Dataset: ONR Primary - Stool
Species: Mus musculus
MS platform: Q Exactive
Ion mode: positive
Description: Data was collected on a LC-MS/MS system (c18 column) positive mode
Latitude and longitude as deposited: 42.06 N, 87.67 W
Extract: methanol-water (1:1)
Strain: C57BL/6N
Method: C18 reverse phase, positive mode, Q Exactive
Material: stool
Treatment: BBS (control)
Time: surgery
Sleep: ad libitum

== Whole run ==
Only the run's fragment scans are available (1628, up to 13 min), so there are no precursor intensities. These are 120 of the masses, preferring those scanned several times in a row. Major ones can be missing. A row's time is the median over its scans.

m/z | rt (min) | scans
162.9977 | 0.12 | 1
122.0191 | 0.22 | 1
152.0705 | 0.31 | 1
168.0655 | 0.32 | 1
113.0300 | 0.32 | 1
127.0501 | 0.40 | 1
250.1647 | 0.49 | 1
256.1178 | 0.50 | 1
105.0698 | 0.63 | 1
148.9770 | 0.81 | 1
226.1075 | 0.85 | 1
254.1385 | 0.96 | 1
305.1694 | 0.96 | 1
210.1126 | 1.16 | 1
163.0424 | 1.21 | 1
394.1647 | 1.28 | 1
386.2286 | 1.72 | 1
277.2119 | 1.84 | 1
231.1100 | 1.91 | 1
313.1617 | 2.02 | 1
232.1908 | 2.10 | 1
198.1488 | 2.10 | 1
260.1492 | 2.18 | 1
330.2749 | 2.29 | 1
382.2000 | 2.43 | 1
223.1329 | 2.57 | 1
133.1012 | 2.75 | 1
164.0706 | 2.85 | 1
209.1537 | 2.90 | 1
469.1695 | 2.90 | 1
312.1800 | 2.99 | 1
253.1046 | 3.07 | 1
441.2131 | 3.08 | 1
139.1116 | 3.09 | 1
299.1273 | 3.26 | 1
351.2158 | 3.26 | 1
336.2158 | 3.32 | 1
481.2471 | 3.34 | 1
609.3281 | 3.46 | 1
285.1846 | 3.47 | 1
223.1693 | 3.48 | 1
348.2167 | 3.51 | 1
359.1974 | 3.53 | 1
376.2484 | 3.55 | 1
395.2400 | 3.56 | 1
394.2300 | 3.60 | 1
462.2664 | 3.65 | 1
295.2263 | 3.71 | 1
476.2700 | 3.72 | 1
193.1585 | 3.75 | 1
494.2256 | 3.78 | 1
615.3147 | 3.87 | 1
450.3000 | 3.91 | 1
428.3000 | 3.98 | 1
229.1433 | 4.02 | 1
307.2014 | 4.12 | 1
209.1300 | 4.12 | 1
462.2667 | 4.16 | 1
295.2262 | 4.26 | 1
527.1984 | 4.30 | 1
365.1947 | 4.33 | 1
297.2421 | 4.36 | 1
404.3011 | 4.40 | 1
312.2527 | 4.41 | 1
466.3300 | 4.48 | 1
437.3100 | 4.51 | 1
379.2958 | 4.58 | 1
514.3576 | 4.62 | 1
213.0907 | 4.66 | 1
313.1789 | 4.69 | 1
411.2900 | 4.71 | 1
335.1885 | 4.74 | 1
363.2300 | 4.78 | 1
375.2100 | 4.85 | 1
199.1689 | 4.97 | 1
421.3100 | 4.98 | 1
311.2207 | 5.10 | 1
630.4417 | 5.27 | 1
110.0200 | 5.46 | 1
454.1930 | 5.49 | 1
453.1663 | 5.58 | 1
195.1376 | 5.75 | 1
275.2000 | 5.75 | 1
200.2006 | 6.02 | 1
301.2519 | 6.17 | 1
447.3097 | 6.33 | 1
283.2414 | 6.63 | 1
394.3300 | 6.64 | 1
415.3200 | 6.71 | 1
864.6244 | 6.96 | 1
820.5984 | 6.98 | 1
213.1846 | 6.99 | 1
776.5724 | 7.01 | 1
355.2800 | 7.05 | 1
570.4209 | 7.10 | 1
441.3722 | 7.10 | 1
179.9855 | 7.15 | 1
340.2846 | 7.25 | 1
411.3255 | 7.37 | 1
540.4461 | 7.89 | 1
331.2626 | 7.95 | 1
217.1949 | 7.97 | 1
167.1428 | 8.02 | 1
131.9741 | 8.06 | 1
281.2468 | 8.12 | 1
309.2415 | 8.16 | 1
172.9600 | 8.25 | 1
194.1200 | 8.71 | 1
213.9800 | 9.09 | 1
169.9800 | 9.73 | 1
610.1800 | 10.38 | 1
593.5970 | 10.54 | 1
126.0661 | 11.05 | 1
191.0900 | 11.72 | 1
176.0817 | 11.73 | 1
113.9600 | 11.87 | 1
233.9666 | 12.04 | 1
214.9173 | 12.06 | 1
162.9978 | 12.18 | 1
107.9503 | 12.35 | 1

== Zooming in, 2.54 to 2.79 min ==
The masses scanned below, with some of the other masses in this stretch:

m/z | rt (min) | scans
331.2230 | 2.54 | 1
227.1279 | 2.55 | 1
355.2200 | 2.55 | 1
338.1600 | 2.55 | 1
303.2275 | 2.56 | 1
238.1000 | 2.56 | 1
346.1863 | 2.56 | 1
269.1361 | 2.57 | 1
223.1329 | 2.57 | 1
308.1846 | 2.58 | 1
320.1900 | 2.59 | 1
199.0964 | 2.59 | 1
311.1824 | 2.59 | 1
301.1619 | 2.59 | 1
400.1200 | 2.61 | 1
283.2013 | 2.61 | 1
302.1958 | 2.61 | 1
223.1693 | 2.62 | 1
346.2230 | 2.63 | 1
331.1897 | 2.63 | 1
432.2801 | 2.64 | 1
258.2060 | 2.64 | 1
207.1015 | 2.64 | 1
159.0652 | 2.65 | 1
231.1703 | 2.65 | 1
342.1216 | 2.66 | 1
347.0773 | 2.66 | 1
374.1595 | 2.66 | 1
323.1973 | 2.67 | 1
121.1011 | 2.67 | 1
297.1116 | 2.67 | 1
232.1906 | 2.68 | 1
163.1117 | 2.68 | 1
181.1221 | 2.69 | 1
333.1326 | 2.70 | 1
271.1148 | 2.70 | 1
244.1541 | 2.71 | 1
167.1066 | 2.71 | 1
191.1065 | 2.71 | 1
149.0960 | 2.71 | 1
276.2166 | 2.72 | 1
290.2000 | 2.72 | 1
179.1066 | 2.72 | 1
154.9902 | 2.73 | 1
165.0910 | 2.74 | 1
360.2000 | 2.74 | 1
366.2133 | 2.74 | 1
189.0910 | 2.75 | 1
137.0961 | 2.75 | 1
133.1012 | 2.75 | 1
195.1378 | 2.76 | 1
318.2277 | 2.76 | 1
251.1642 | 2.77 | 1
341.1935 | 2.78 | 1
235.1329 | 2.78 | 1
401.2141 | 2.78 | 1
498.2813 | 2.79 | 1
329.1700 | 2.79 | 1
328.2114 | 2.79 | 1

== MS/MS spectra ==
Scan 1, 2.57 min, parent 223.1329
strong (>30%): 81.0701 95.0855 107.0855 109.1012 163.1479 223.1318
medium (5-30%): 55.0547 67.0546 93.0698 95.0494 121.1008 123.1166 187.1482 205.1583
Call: Ion formula C13H19O3+; adduct and structure open.
Peaks:
- 55.0547: C4H7+ (loss of C9H12O3)
- 67.0546: C5H7+ (loss of C8H12O3)
- 81.0701: C6H9+ (loss of C7H10O3)
- 93.0698: C7H9+ (loss of C6H10O3)
- 95.0494: C6H7O+ (loss of C7H12O2)
- 95.0855: C7H11+ (loss of C6H8O3)
- 107.0855: C8H11+ (loss of C5H8O3)
- 109.1012: C8H13+ (loss of C5H6O3)
- 121.1008: C9H13+ (loss of C4H6O3)
- 123.1166: C9H15+ (loss of C4H4O3)
- 223.1318: C13H19O3+ (precursor)

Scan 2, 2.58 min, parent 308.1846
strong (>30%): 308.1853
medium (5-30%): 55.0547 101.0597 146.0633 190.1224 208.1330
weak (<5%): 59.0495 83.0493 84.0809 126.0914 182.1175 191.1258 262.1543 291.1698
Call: Tentative composition C17H26NO4+.
Peaks:
- 55.0547: C4H7+
- 83.0493: C5H7O+
- 101.0597: C5H9O2+
- 126.0914: C7H12NO+ (loss of C10H14O3)
- 182.1175: C10H16NO2+ (loss of C7H10O2)
- 190.1224: C12H16NO+ (loss of C5H10O3)
- 208.1330: C12H18NO2+ (loss of C5H8O2)
- 308.1853: C17H26NO4+ (precursor)

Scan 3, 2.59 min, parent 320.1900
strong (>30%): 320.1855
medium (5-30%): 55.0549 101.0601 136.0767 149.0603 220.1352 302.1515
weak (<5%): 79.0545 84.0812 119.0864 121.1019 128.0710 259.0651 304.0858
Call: Low-mass fragments fit 128.0710 C6H10NO2+, 101.0601 C5H9O2+, 84.0812 C5H10N+, 79.0545 C6H7+, 55.0549 C4H7+. Formula: undetermined. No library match.

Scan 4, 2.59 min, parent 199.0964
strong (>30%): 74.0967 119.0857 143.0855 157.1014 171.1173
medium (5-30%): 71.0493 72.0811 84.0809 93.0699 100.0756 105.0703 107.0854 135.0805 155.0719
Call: Precursor loses CH2O2 + H2O to 135.0805. Low-mass fragments fit 135.0805 C9H11O+, 119.0857 C9H11+, 107.0854 C8H11+, 105.0703 C8H9+, 93.0699 C7H9+, 71.0493 C4H7O+. Formula: undetermined. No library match.

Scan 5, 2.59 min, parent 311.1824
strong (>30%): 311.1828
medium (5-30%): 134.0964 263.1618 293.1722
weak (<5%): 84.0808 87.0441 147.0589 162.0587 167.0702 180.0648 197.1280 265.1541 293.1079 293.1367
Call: Precursor loses H2O to 293.1722. Low-mass fragments fit 134.0964 C9H12N+, 87.0441 C4H7O2+, 84.0808 C5H10N+. Formula: undetermined. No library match.

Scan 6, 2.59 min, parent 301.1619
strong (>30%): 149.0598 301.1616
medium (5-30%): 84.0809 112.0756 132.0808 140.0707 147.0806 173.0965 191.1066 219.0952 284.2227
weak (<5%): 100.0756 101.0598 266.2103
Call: Low-mass fragments fit 140.0707 C7H10NO2+, 132.0808 C9H10N+, 112.0756 C6H10NO+, 101.0598 C5H9O2+, 100.0756 C5H10NO+, 84.0809 C5H10N+. Formula: undetermined. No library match.

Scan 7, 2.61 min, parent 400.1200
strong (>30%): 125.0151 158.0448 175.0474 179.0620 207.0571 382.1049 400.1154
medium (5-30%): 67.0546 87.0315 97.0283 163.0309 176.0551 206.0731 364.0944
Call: Low-mass fragments fit 158.0448 C6H8NO4+, 97.0283 C5H5O2+, 67.0546 C5H7+. Formula: undetermined. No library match.

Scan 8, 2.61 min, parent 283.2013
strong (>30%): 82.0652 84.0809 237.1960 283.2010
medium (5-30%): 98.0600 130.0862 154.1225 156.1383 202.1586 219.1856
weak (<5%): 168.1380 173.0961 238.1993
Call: Ion formula C15H27N2O3+; adduct and structure open. Class: Carboxylic acids and derivatives.
Peaks:
- 82.0652: C5H8N+
- 84.0809: C5H10N+ (loss of C10H17NO3)
- 98.0600: C5H8NO+ (loss of C10H19NO2)
- 130.0862: C6H12NO2+ (loss of C9H15NO)
- 154.1225: C9H16NO+ (loss of C6H11NO2)
- 156.1383: C9H18NO+ (loss of C6H9NO2)
- 173.0961: C12H13O+
- 202.1586: C14H20N+
- 219.1856: C14H23N2+ (loss of CH2O2 + H2O)
- 237.1960: C14H25N2O+ (loss of CH2O2)
- 283.2010: C15H27N2O3+ (precursor)

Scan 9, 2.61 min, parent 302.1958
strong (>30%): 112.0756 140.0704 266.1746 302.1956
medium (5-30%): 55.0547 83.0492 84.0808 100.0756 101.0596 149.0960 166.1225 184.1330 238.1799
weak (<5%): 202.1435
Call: Ion formula C15H28NO5+; adduct and structure open.
Peaks:
- 55.0547: C4H7+
- 83.0492: C5H7O+
- 84.0808: C5H10N+
- 100.0756: C5H10NO+
- 101.0596: C5H9O2+
- 112.0756: C6H10NO+ (loss of C9H18O4)
- 140.0704: C7H10NO2+ (loss of C8H18O3)
- 149.0960: C10H13O+
- 166.1225: C10H16NO+ (loss of C5H12O4)
- 184.1330: C10H18NO2+ (loss of C5H10O3)
- 202.1435: C10H20NO3+ (loss of C5H8O2)
- 238.1799: C14H24NO2+ (loss of CH2O2 + H2O)
- 266.1746: C15H24NO3+ (loss of 2 H2O)
- 302.1956: C15H28NO5+ (precursor)

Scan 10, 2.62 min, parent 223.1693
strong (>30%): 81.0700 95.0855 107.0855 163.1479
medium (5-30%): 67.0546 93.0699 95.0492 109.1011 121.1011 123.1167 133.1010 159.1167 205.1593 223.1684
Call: Ion formula C14H23O2+; adduct and structure open.
Peaks:
- 67.0546: C5H7+ (loss of C9H16O2)
- 81.0700: C6H9+ (loss of C8H14O2)
- 93.0699: C7H9+ (loss of C7H14O2)
- 95.0492: C6H7O+ (loss of C8H16O)
- 95.0855: C7H11+ (loss of C7H12O2)
- 107.0855: C8H11+ (loss of C6H12O2)
- 109.1011: C8H13+ (loss of C6H10O2)
- 121.1011: C9H13+ (loss of C5H10O2)
- 123.1167: C9H15+ (loss of C5H8O2)
- 133.1010: C10H13+ (loss of C4H10O2)
- 159.1167: C12H15+
- 163.1479: C12H19+ (loss of C2H4O2)
- 205.1593: C14H21O+ (loss of H2O)
- 223.1684: C14H23O2+ (precursor)

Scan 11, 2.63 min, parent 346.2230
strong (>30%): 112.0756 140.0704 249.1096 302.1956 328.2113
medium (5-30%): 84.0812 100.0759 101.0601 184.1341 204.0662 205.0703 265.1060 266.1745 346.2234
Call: Tentative composition C17H32NO6+. This scan alone may not settle the call.
Peaks:
- 84.0812: C5H10N+
- 100.0759: C5H10NO+
- 101.0601: C5H9O2+
- 112.0756: C6H10NO+
- 140.0704: C7H10NO2+
- 205.0703: C8H13O6+ (loss of C9H19N)
- 266.1745: C15H24NO3+
- 302.1956: C15H28NO5+ (loss of C2H4O)
- 328.2113: C17H30NO5+ (loss of H2O)
- 346.2234: C17H32NO6+ (precursor)

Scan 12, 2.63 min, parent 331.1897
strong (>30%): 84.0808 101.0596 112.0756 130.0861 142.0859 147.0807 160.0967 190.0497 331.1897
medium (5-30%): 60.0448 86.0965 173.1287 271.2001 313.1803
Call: Precursor loses H2O to 313.1803. Low-mass fragments fit 173.1287 C8H17N2O2+, 130.0861 C6H12NO2+, 112.0756 C6H10NO+, 101.0596 C5H9O2+, 86.0965 C5H12N+, 84.0808 C5H10N+, 60.0448 C2H6NO+. Formula: undetermined. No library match.

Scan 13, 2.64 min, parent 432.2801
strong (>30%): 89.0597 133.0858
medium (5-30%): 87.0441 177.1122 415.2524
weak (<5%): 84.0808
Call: Likely Nonaethylene glycol, OCCOCCOCCOCCOCCOCCOCCOCCOCCO (C18H38O10, [M+NH4]+). Class: Organooxygen compounds.
Peaks:
- 87.0441: C4H7O2+
- 89.0597: C4H9O2+ from *CCOCCO
- 133.0858: C6H13O3+ from *CCOCCOCCO
- 177.1122: C8H17O4+ from *CCOCCOCCOCCO
- 415.2524: C18H39O10+ (loss of NH3)
Chance of each structure for C18H38O10 [M+NH4]+:
- Nonaethylene glycol, OCCOCCOCCOCCOCCOCCOCCOCCOCCO, p=88%
- something else, p=12%

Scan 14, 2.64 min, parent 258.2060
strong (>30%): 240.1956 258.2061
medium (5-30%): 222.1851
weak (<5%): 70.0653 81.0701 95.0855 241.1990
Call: Ion C14H28NO3+, likely [M+H]+ of C14H27NO3; structure open.
Peaks:
- 70.0653: C4H8N+ (loss of C10H20O3)
- 95.0855: C7H11+ (loss of C7H17NO3)
- 222.1851: C14H24NO+ (loss of 2 H2O)
- 240.1956: C14H26NO2+ (loss of H2O)
- 258.2061: C14H28NO3+ (precursor)
Chance of each structure for C14H27NO3 [M+H]+:
- CC1NC(CCCCCCCC(=O)O)CCC1O, p=21%
- something else, p=79%

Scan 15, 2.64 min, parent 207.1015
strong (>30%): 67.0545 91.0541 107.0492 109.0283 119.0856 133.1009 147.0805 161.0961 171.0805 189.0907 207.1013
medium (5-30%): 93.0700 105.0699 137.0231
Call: Ion formula C12H15O3+; adduct and structure open.
Peaks:
- 67.0545: C5H7+ (loss of C7H8O3)
- 91.0541: C7H7+ (loss of C5H8O3)
- 93.0700: C7H9+ (loss of C5H6O3)
- 105.0699: C8H9+ (loss of C4H6O3)
- 107.0492: C7H7O+ (loss of C5H8O2)
- 109.0283: C6H5O2+ (loss of C6H10O)
- 119.0856: C9H11+ (loss of C3H4O3)
- 133.1009: C10H13+ (loss of C2H2O3)
- 137.0231: C7H5O3+ (loss of C5H10)
- 147.0805: C10H11O+ (loss of C2H4O2)
- 161.0961: C11H13O+ (loss of CH2O2)
- 171.0805: C12H11O+ (loss of 2 H2O)
- 189.0907: C12H13O2+ (loss of H2O)
- 207.1013: C12H15O3+ (precursor)

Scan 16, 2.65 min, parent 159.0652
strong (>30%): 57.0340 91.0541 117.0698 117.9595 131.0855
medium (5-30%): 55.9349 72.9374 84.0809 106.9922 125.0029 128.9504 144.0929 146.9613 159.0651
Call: Low-mass fragments fit 91.0541 C7H7+, 57.0340 C3H5O+. Formula: undetermined. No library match.

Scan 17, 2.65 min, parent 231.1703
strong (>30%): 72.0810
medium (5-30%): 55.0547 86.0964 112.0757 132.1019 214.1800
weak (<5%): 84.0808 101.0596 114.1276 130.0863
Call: Ion C11H23N2O3+, likely [M+H]+ of C11H22N2O3; structure open. Class: Carboxylic acids and derivatives.
Peaks:
- 55.0547: C4H7+ (loss of C7H16N2O3)
- 72.0810: C4H10N+ (loss of C7H13NO3)
- 84.0808: C5H10N+ (loss of C6H13NO3)
- 86.0964: C5H12N+ (loss of C6H11NO3)
- 101.0596: C5H9O2+ (loss of C6H14N2O)
- 112.0757: C6H10NO+ (loss of C5H13NO2)
- 132.1019: C6H14NO2+ (loss of C5H9NO)
Chance of each structure for C11H22N2O3 [M+H]+:
- Valylleucine, CC(C)CC(NC(=O)C(N)C(C)C)C(=O)O, p=12%
- ValylIsoleucine, CCC(C)C(NC(=O)C(N)C(C)C)C(=O)O, p=7%
- something else, p=81%

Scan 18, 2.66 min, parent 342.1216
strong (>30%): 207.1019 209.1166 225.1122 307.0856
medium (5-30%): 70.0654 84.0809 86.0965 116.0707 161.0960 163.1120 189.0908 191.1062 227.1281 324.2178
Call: Tentative composition C12H24NO8S+. Much of the strong signal is not assigned to this ion.

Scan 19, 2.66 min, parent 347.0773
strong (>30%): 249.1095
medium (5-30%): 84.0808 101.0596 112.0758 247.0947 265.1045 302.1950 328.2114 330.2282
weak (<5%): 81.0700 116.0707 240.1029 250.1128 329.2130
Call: Tentative composition C12H20NaO8S+. This ion alone may not settle the call.
Peaks:
- 101.0596: C5H9O2+
- 249.1095: C12H18NaO4+ (loss of H2O4S)
- 265.1045: C12H18NaO5+ (loss of H2O3S)

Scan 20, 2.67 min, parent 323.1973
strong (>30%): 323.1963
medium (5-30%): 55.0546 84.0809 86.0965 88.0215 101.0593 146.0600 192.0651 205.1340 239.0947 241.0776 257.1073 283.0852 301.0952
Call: Low-mass fragments fit 86.0965 C5H12N+, 84.0809 C5H10N+, 55.0546 C4H7+. Formula: undetermined. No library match.

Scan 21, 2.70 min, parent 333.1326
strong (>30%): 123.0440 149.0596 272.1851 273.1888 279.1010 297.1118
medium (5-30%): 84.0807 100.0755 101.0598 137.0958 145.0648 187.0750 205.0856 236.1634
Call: Tentative composition C18H21O6+.
Peaks:
- 101.0598: C5H9O2+
- 123.0440: C7H7O2+
- 137.0958: C9H13O+ (loss of C9H8O5)
- 145.0648: C10H9O+ (loss of C8H12O5)
- 149.0596: C9H9O2+ (loss of C9H12O4)
- 187.0750: C12H11O2+ (loss of C6H10O4)
- 205.0856: C12H13O3+ (loss of C6H8O3)
- 279.1010: C18H15O3+ (loss of 3 H2O)
- 297.1118: C18H17O4+ (loss of 2 H2O)

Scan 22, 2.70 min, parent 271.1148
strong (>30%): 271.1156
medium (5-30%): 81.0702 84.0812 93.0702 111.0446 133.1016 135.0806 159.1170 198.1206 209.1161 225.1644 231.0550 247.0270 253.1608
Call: Low-mass fragments fit 159.1170 C12H15+, 135.0806 C9H11O+, 133.1016 C10H13+, 93.0702 C7H9+, 81.0702 C6H9+. Formula: undetermined. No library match.

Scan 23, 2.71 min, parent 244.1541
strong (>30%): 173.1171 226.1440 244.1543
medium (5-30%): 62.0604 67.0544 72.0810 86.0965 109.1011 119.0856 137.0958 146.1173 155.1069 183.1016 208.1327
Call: Ion formula C12H22NO4+; adduct and structure open.
Peaks:
- 62.0604: C2H8NO+ (loss of C10H14O3)
- 67.0544: C5H7+ (loss of C7H15NO4)
- 72.0810: C4H10N+ (loss of C8H12O4)
- 86.0965: C5H12N+ (loss of C7H10O4)
- 109.1011: C8H13+ (loss of C4H9NO4)
- 119.0856: C9H11+
- 137.0958: C9H13O+ (loss of C3H9NO3)
- 146.1173: C7H16NO2+ (loss of C5H6O2)
- 155.1069: C9H15O2+ (loss of C3H7NO2)
- 173.1171: C9H17O3+ (loss of C3H5NO)
- 183.1016: C10H15O3+ (loss of C2H7NO)
- 208.1327: C12H18NO2+ (loss of 2 H2O)
- 226.1440: C12H20NO3+ (loss of H2O)
- 244.1543: C12H22NO4+ (precursor)

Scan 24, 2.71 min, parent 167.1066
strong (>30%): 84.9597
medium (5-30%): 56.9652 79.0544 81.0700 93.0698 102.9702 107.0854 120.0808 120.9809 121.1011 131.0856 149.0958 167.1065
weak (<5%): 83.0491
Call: Ion C10H15O2+, likely [M+H]+ of C10H14O2; structure open. Much of the strong signal is not assigned to this ion.

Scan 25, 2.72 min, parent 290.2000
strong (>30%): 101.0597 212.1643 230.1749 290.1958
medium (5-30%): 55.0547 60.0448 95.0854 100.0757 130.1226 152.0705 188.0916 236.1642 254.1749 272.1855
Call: Low-mass fragments fit 130.1226 C7H16NO+, 100.0757 C5H10NO+, 95.0854 C7H11+, 60.0448 C2H6NO+, 55.0547 C4H7+. Formula: undetermined. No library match.

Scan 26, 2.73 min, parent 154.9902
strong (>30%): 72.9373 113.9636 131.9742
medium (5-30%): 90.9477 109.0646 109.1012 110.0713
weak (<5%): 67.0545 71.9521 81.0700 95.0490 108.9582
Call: Reads as inorganic or metal-containing ion.

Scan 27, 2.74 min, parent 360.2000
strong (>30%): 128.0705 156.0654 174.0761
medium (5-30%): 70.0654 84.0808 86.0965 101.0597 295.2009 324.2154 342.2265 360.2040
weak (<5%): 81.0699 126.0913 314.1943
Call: Ion C17H30NO7+, likely [M+H]+ of C17H29NO7; structure open. Class: Carboxylic acids and derivatives.
Peaks:
- 70.0654: C4H8N+
- 84.0808: C5H10N+
- 86.0965: C5H12N+
- 101.0597: C5H9O2+
- 126.0913: C7H12NO+
- 128.0705: C6H10NO2+
- 156.0654: C7H10NO3+
- 174.0761: C7H12NO4+ (loss of C10H18O3)
- 360.2040: C17H30NO7+ (precursor)

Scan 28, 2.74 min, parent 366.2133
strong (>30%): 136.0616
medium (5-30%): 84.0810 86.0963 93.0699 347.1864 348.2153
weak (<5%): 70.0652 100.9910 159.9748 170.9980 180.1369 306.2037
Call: Low-mass fragments fit 136.0616 C5H6N5+, 93.0699 C7H9+, 86.0963 C5H12N+, 84.0810 C5H10N+. Formula candidates: C17H28N5O4+, score 0.22. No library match.

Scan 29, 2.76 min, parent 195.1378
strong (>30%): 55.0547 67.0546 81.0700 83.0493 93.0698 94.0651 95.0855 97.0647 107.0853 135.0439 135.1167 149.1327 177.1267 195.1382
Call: Ion formula C12H19O2+; adduct and structure open.
Peaks:
- 55.0547: C4H7+ (loss of C8H12O2)
- 67.0546: C5H7+ (loss of C7H12O2)
- 81.0700: C6H9+ (loss of C6H10O2)
- 83.0493: C5H7O+ (loss of C7H12O)
- 93.0698: C7H9+ (loss of C5H10O2)
- 95.0855: C7H11+ (loss of C5H8O2)
- 97.0647: C6H9O+ (loss of C6H10O)
- 107.0853: C8H11+ (loss of C4H8O2)
- 135.1167: C10H15+ (loss of C2H4O2)
- 149.1327: C11H17+ (loss of CH2O2)
- 177.1267: C12H17O+ (loss of H2O)
- 195.1382: C12H19O2+ (precursor)

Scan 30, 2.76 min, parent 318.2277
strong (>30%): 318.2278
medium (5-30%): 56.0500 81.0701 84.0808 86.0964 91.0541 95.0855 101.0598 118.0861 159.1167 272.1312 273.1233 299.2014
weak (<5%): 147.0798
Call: Ion C16H32NO5+, likely [M+H]+ of C16H31NO5; structure open. This scan alone may not settle the call.
Peaks:
- 56.0500: C3H6N+
- 81.0701: C6H9+
- 84.0808: C5H10N+
- 86.0964: C5H12N+
- 91.0541: C7H7+
- 95.0855: C7H11+
- 101.0598: C5H9O2+
- 118.0861: C5H12NO2+
- 147.0798: C10H11O+
- 159.1167: C12H15+
- 318.2278: C16H32NO5+ (precursor)

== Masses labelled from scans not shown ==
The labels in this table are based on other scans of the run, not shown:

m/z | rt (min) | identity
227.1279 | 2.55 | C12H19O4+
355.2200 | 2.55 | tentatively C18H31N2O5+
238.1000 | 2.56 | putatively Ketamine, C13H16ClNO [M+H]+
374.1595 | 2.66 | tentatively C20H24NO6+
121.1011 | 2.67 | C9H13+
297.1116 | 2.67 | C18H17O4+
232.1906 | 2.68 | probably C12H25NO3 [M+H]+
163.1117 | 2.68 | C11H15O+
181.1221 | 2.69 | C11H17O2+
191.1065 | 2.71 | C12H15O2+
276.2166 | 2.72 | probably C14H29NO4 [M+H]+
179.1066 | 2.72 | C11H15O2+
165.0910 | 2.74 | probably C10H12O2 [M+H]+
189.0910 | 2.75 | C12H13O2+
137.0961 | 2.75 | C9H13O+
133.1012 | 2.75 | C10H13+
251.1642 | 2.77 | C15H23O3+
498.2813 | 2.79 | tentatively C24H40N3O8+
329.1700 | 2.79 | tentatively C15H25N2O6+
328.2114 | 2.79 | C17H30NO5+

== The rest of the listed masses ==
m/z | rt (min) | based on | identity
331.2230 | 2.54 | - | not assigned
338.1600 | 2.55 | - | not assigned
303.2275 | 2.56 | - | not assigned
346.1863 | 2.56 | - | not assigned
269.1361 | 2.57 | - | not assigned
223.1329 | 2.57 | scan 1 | C13H19O3+
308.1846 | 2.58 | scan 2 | tentatively C17H26NO4+
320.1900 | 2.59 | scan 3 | not assigned
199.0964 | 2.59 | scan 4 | not assigned
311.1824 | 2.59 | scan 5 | not assigned
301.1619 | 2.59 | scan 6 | not assigned
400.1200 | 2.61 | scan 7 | not assigned
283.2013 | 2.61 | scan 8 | C15H27N2O3+
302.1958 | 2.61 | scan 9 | C15H28NO5+
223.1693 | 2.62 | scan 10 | C14H23O2+
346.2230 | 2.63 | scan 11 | tentatively C17H32NO6+
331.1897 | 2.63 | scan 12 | not assigned
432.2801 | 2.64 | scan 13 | likely Nonaethylene glycol, C18H38O10 [M+NH4]+, usually a lab contaminant
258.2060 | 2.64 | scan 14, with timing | probably [M+H-H2O]+ of the molecule that gives 276.2166 (C14H29NO4)
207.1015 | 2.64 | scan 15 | C12H15O3+
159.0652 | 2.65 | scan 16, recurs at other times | not assigned (perhaps background, or a peak's tail)
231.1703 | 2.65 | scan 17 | probably C11H22N2O3 [M+H]+
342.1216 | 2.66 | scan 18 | tentatively C12H24NO8S+ (the spectrum may be mixed)
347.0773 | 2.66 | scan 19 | tentatively C12H20NaO8S+
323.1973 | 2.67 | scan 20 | not assigned
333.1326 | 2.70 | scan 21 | tentatively C18H21O6+
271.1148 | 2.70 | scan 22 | not assigned
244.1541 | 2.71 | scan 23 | C12H22NO4+
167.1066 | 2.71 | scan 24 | probably C10H14O2 [M+H]+ (the spectrum may be mixed)
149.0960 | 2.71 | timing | probably [M+H-H2O]+ of the molecule that gives 167.1066 (C10H14O2)
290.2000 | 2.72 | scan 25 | not assigned
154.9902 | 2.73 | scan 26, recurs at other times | probably an inorganic or metal-containing ion (perhaps background, or a peak's tail)
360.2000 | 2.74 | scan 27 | probably C17H29NO7 [M+H]+
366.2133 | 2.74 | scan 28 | not assigned
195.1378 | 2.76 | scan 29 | C12H19O2+
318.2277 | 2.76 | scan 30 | probably C16H31NO5 [M+H]+
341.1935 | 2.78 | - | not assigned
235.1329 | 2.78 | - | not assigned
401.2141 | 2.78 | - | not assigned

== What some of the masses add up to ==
- At 2.71 min, 2 masses probably come from one molecule, C10H14O2: 167.1066 [M+H]+ and 149.0960 [M+H-H2O]+.
- At 2.72 min, 2 masses probably come from one molecule, C14H29NO4: 276.2166 [M+H]+ and 258.2060 [M+H-H2O]+.